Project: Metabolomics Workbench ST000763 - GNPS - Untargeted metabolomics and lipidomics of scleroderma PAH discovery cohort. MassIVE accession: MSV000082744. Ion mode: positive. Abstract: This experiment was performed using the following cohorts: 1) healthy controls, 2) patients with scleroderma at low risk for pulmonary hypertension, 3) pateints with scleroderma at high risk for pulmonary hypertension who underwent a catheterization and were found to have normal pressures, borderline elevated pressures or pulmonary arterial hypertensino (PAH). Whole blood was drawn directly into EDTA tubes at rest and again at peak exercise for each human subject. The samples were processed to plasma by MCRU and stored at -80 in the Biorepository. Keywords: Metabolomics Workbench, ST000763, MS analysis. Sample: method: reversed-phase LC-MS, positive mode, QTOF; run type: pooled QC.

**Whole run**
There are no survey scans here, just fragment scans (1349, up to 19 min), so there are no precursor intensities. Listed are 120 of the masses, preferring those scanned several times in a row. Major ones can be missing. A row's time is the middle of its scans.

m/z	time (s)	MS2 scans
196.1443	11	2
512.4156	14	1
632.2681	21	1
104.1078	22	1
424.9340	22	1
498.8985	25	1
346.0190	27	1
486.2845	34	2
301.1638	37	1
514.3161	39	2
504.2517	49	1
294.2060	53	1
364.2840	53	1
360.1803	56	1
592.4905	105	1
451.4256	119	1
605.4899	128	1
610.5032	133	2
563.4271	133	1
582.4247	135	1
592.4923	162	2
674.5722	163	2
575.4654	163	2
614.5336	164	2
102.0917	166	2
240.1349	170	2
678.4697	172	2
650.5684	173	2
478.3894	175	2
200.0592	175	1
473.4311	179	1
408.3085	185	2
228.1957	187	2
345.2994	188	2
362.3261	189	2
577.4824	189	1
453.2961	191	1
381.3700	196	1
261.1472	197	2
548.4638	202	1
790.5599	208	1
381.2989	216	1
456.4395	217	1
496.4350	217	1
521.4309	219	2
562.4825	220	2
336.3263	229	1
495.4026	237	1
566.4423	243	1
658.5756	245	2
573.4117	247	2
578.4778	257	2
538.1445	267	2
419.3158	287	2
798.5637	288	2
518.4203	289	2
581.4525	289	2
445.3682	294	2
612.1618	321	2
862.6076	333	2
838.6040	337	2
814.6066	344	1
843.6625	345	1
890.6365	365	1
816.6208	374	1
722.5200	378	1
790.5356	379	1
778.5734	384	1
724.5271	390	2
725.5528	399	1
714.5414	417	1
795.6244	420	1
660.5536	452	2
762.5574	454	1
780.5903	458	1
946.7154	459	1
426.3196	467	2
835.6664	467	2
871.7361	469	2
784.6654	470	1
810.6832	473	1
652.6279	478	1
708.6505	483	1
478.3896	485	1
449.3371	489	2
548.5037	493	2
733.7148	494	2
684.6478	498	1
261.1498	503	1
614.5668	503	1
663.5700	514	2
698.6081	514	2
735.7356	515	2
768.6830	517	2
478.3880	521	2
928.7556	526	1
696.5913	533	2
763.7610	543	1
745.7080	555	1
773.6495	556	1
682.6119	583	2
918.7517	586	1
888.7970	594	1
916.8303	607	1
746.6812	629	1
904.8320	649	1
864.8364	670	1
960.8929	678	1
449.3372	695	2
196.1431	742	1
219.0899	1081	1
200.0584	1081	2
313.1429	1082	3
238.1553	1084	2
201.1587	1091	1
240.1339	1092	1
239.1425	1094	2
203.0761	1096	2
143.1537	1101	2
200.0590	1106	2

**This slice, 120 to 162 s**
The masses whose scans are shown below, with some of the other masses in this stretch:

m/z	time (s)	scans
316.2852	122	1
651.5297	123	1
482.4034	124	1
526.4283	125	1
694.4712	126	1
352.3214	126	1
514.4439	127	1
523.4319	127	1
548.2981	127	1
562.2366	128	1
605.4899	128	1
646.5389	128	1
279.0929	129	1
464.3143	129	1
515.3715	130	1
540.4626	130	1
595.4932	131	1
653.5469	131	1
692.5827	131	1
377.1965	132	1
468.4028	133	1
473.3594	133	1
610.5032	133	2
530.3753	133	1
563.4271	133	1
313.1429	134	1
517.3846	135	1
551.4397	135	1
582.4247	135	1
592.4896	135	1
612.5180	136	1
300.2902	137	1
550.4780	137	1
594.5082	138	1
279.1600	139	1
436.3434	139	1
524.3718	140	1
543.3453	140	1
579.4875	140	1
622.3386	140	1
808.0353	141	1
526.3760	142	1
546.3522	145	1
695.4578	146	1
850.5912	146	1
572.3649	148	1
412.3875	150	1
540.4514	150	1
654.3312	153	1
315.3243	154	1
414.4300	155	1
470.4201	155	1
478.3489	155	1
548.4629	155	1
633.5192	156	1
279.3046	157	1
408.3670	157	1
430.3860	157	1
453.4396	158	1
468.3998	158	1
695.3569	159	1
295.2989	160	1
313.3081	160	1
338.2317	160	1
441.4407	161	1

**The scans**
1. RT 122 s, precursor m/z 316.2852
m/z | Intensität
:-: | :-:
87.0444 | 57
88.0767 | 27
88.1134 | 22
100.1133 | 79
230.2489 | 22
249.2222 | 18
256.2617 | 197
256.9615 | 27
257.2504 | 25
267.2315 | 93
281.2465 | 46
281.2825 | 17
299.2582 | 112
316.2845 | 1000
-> Ion formula probably C18H38NO3+.
Fragment ions:
  87.0444 = C4H7O2+
  88.0767 = C4H10NO+
  230.2489 = C14H32NO+
  249.2222 = C17H29O+
  267.2315 = C17H31O2+
  281.2465 = C18H33O2+
  299.2582 = C18H35O3+
  316.2845 = C18H38NO3+ precursor
Candidates for C18H37NO3 [M+H]+, with the chance of each:
  2-[dodecyl(2-hydroxyethyl)amino]ethyl acetate, CCCCCCCCCCCCN(CCO)CCOC(C)=O: 0.17
  something else: 0.83

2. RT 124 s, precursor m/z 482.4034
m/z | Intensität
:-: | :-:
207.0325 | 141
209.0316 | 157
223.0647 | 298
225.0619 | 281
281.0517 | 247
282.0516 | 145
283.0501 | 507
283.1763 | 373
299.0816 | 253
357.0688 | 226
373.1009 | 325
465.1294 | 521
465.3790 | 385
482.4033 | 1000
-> C25H56NO7+; most likely C25H52O7 as [M+NH4]+. No structure assigned.

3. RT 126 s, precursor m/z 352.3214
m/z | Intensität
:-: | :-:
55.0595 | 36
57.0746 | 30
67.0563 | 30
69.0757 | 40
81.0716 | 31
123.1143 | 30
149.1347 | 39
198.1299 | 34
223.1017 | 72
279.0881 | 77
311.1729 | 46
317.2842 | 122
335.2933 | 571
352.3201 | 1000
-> Ion formula C22H42NO2+; adduct and structure open.
Fragment ions:
  317.2842 = C22H37O+
  335.2933 = C22H39O2+
  352.3201 = C22H42NO2+ precursor

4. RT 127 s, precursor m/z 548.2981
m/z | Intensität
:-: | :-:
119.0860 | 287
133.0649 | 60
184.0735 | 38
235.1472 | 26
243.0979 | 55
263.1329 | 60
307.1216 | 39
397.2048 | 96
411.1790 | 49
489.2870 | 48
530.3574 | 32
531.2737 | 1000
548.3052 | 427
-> C33H42NO6+; most likely C33H38O6 as [M+NH4]+. No structure assigned.
Fragment ions:
  119.0860 = C9H11+
  133.0649 = C9H9O+
  411.1790 = C24H27O6+
  531.2737 = C33H39O6+
  548.3052 = C33H42NO6+ precursor

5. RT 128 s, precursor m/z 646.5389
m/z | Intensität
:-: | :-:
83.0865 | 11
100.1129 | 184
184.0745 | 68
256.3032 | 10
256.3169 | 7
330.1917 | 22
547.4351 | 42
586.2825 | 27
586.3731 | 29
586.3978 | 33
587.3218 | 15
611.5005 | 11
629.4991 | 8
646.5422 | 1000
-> Low-mass fragments fit 100.1129 C6H14N+, 83.0865 C6H11+. No confident formula. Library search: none.

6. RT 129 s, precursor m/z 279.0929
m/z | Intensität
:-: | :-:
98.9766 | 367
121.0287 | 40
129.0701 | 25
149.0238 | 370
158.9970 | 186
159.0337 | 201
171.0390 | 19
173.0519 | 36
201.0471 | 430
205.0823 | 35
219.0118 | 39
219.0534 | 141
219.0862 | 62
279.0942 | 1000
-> Triphenylphosphine oxide, O=P(c1ccccc1)(c1ccccc1)c1ccccc1 or a close isomer (C18H15OP, [M+H]+).

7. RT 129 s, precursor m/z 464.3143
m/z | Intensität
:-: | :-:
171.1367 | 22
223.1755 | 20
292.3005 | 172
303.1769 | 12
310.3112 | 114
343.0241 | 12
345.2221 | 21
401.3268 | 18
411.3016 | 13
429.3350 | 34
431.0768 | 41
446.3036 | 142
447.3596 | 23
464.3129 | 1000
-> Likely the lipid LPE O-18:2 (C23H46NO6P, [M+H]+).
Fragment ions:
  292.3005 = C20H38N+
  310.3112 = C20H40NO+
  446.3036 = C23H45NO5P+
  464.3129 = C23H47NO6P+ precursor

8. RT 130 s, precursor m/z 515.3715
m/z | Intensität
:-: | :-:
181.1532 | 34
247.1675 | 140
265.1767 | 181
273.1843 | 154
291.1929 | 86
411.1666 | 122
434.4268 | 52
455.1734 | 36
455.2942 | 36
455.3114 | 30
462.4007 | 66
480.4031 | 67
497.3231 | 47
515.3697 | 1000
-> C30H52NaO5+; most likely C30H52O5 as [M+Na]+. No structure assigned.
Fragment ions:
  247.1675 = C14H24NaO2+
  265.1767 = C14H26NaO3+
  291.1929 = C16H28NaO3+
  455.3114 = C27H44NaO4+
  515.3697 = C30H52NaO5+ precursor

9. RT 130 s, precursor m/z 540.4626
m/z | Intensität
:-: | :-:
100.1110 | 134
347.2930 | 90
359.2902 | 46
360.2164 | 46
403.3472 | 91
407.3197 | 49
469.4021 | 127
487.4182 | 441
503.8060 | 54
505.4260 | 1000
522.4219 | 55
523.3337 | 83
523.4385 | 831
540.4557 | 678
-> Neutral losses: NH3 to 523.4385, H2O + NH3 to 505.4260. Candidate ion formulas, none certain: C32H62NO5+, score 0.89. Assuming C32H62NO5+: fragment formulas: 523.4385 C32H59O5+, 505.4260 C32H57O4+, 487.4182 C32H55O3+, 469.4021 C32H53O2+. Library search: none.

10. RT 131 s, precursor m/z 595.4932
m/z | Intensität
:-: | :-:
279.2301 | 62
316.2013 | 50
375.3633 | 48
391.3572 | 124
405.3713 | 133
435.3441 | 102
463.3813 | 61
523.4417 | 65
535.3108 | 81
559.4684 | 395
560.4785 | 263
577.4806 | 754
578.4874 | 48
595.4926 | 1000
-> Ion formula probably C36H67O6+. A better scan would help confirm this.
Fragment ions:
  375.3633 = C26H47O+
  391.3572 = C26H47O2+
  405.3713 = C27H49O2+
  463.3813 = C29H51O4+
  560.4785 = C36H64O4+•
  577.4806 = C36H65O5+
  595.4926 = C36H67O6+ precursor

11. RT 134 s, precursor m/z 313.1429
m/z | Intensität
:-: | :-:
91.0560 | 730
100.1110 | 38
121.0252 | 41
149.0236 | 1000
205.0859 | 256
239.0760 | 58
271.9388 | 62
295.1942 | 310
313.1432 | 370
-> [M+H]+ of C19H20O4; probably Benzyl butyl phthalate, CCCCOC(=O)c1ccccc1C(=O)OCc1ccccc1 or a near isomer. Class: Benzene and substituted derivatives. A better scan would help confirm this.
Fragment ions:
  149.0236 = C8H5O3+
  205.0859 = C12H13O3+
  313.1432 = C19H21O4+ precursor

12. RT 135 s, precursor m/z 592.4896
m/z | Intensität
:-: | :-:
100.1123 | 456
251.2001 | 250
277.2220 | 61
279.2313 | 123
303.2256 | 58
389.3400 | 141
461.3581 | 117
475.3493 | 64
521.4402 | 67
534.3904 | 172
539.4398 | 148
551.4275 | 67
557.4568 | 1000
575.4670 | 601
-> Neutral losses: NH3 to 575.4670. Low-mass fragments fit 100.1123 C6H14N+. Candidate ion formulas, none certain: C36H66NO5+, score 0.45. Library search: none.

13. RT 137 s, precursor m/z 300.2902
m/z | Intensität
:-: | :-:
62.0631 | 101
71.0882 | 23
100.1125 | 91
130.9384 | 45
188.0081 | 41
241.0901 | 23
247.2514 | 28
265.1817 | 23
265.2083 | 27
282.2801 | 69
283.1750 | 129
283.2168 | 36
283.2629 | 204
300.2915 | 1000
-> Tentatively Palmitoylethanolamide, CCCCCCCCCCCCCCCC(=O)NCCO or a related isomer (C18H37NO2, [M+H]+).

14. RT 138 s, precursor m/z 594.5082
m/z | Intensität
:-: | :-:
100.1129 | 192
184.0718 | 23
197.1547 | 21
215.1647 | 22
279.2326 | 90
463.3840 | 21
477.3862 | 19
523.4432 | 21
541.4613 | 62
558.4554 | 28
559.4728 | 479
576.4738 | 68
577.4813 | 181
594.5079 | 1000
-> Ion formula probably C36H68NO5+. A better scan would help confirm this.
Fragment ions:
  197.1547 = C12H21O2+
  215.1647 = C12H23O3+
  279.2326 = C18H31O2+
  541.4613 = C36H61O3+
  559.4728 = C36H63O4+
  576.4738 = C36H64O5+•
  577.4813 = C36H65O5+
  594.5079 = C36H68NO5+ precursor

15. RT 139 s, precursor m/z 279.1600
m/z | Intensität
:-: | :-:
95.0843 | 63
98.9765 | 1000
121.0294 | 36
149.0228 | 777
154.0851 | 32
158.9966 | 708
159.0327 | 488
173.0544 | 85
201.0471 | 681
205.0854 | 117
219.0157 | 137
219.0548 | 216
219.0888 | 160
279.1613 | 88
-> Reads as calcium adduct ion (CaC10H27N2O4+).

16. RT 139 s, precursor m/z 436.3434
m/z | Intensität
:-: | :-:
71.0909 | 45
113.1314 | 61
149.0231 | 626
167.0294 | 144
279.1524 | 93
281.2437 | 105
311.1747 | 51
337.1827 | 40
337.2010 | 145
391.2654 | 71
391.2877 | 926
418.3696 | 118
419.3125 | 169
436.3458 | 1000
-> Ion formula C26H46NO4+; adduct and structure open. A better scan would help confirm this.

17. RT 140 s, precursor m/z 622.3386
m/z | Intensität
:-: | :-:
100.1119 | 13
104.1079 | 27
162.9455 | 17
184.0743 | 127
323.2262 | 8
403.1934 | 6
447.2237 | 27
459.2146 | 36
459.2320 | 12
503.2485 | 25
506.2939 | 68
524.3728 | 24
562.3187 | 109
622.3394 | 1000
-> Neutral losses: C2H4O2 to 562.3187. Low-mass fragments fit 104.1079 C5H14NO+, 100.1119 C6H14N+. No confident formula. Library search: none.

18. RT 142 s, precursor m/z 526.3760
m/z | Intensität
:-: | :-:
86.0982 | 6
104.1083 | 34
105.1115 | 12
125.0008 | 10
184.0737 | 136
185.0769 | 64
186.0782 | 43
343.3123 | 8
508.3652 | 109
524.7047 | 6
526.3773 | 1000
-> Ion formula probably C26H55NO7P+. The selected precursor is its M+2 isotope peak.

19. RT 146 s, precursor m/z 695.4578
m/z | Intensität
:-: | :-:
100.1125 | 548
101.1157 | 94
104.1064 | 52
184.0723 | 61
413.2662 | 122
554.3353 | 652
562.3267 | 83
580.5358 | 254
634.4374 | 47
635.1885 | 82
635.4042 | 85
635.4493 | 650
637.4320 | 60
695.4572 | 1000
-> Low-mass fragments fit 104.1064 C5H14NO+, 100.1125 C6H14N+. No confident formula. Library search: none.

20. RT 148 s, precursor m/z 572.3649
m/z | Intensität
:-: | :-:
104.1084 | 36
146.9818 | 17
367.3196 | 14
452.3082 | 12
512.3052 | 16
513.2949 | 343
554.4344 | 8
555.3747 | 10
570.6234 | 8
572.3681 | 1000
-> Ion formula probably C28H56NNaO7P+. Another ion of the same compound would help confirm this.
Fragment ions:
  146.9818 = C2H5NaO4P+
  513.2949 = C25H47NaO7P+
  572.3681 = C28H56NNaO7P+ precursor

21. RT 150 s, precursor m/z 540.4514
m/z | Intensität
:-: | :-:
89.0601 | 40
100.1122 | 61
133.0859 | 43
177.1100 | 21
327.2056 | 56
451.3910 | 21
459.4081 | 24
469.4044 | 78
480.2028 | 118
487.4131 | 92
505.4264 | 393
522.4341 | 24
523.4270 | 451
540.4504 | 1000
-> Neutral losses: NH3 to 523.4270. Low-mass fragments fit 100.1122 C6H14N+, 89.0601 C4H9O2+. No confident formula. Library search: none.

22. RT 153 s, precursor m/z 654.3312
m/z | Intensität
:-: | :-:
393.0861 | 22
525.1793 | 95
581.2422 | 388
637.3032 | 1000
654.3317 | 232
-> [M+NH4]+ of C33H50O8P2; best candidate, uncertain: CC(C)(C)c1ccc(OP2(=O)OCC3(CO2)COP(=O)(Oc2ccc(C(C)(C)C)cc2C(C)(C)C)OC3)c(C(C)(C)C)c1.
Fragment ions:
  525.1793 = C25H35O8P2+
  581.2422 = C29H43O8P2+
  637.3032 = C33H51O8P2+
  654.3317 = C33H54NO8P2+ precursor
Candidates for C33H50O8P2 [M+NH4]+, with the chance of each:
  CC(C)(C)c1ccc(OP2(=O)OCC3(CO2)COP(=O)(Oc2ccc(C(C)(C)C)cc2C(C)(C)C)OC3)c(C(C)(C)C)c1: 0.63
  something else: 0.37

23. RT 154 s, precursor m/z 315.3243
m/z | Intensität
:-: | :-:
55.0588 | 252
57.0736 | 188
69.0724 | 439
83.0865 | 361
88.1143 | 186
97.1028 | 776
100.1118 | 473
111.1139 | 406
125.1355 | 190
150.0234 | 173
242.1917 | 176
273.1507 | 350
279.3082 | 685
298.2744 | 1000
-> Ion formula probably C20H43O2+. A better scan would help confirm this. Some main peaks are unassigned, so the spectrum may be mixed.

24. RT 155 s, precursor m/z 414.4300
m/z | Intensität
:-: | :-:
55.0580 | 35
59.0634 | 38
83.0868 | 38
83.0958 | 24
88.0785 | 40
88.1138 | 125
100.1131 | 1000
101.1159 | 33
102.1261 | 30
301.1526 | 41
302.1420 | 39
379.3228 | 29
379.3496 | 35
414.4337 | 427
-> Low-mass fragments fit 100.1131 C6H14N+. Candidate ion formulas, none certain: C26H56NO2+, score 0.09. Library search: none.

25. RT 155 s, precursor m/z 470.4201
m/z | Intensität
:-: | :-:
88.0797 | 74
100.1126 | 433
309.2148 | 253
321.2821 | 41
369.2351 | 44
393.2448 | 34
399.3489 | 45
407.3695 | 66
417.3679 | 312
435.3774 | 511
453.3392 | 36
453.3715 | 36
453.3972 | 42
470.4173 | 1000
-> Low-mass fragments fit 100.1126 C6H14N+. No confident formula. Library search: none.

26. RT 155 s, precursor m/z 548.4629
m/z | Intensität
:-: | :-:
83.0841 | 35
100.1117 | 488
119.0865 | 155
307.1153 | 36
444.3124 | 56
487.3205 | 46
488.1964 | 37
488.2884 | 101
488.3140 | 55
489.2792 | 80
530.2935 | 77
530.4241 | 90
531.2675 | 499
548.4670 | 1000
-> Low-mass fragments fit 119.0865 C9H11+, 100.1117 C6H14N+. No confident formula. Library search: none.

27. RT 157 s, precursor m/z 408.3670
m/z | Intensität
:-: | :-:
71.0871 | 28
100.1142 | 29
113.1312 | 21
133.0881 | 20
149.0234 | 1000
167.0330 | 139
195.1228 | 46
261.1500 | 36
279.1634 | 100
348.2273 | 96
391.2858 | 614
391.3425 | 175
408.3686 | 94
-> Ion formula probably C22H50NO5+. Another ion of the same compound would help confirm this.

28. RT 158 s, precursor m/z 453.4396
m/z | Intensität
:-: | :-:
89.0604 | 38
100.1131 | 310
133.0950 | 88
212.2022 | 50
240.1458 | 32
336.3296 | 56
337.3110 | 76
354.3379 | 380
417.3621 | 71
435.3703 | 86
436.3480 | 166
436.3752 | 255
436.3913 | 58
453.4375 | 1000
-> Low-mass fragments fit 100.1131 C6H14N+, 89.0604 C4H9O2+. No confident formula. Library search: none.

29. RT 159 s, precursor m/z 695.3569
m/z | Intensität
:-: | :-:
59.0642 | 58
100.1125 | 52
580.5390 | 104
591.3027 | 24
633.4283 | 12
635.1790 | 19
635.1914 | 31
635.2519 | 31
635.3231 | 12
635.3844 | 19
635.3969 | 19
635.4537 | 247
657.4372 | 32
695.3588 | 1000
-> Ion formula probably C35H57N2O8P2+. Another ion of the same compound would help confirm this.

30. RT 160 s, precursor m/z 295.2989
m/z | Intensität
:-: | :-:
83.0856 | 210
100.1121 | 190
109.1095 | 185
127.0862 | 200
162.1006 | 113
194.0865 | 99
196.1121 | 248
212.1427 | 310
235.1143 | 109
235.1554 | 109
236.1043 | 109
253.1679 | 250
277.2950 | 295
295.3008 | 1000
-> Low-mass fragments fit 83.0856 C6H11+. No confident formula. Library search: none.

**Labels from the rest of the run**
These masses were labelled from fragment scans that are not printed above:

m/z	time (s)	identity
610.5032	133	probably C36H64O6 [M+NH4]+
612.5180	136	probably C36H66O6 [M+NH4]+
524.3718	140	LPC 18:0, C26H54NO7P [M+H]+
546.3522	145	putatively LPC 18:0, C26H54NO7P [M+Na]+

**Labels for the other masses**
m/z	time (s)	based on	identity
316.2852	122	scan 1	tentatively C18H38NO3+
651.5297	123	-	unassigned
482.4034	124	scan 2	probably C25H52O7 [M+NH4]+
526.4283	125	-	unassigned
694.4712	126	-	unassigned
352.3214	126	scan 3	C22H42NO2+
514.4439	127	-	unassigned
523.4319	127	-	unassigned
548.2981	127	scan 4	probably C33H38O6 [M+NH4]+
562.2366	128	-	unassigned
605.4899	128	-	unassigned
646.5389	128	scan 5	unassigned
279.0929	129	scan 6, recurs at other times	likely Triphenylphosphine oxide or an isomer, C18H15OP [M+H]+, usually a lab contaminant (perhaps background, or a peak's tail)
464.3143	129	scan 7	likely LPE O-18:2, C23H46NO6P [M+H]+
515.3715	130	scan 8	probably C30H52O5 [M+Na]+
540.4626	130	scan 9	unassigned
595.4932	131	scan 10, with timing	probably [M+H]+ of the molecule that gives 612.5180 (C36H66O6)
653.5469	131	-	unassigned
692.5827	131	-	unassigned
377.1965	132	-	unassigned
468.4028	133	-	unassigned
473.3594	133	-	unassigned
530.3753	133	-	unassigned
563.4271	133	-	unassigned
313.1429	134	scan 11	likely Benzyl butyl phthalate or an isomer, C19H20O4 [M+H]+, usually a lab contaminant
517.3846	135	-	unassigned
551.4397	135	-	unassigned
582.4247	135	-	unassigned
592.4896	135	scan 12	unassigned
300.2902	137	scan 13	tentatively Palmitoylethanolamide or an isomer, C18H37NO2 [M+H]+
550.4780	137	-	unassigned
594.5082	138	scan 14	tentatively C36H68NO5+
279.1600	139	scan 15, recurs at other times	probably a calcium adduct ion (perhaps background, or a peak's tail)
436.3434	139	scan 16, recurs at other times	probably C26H46NO4+ (perhaps background, or a peak's tail)
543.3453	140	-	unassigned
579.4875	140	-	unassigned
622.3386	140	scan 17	unassigned
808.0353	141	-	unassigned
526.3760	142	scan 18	perhaps an isotope peak of C26H55NO7P+
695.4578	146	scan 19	unassigned
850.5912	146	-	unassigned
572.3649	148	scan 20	tentatively C28H56NNaO7P+
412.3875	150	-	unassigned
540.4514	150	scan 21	unassigned
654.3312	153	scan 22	tentatively CC(C)(C)c1ccc(OP2(=O)OCC3(CO2)COP(=O)(Oc2ccc(C(C)(C)C)cc2C(C)(C)C)OC3)c(C(C)(C)C)c1, C33H50O8P2 [M+NH4]+, usually a lab contaminant
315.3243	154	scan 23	tentatively C20H43O2+ (the spectrum may be mixed)
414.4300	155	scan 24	unassigned
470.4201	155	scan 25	unassigned
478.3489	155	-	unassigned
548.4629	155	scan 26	unassigned
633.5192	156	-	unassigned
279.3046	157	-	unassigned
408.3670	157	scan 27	tentatively C22H50NO5+
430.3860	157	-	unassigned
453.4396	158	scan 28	unassigned
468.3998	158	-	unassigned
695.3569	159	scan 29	tentatively C35H57N2O8P2+
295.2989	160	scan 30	unassigned
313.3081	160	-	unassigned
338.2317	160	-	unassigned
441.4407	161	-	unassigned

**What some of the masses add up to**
- At 136 s, 2 masses probably come from one molecule, C36H66O6: 612.5180 [M+NH4]+ and 595.4932 [M+H]+.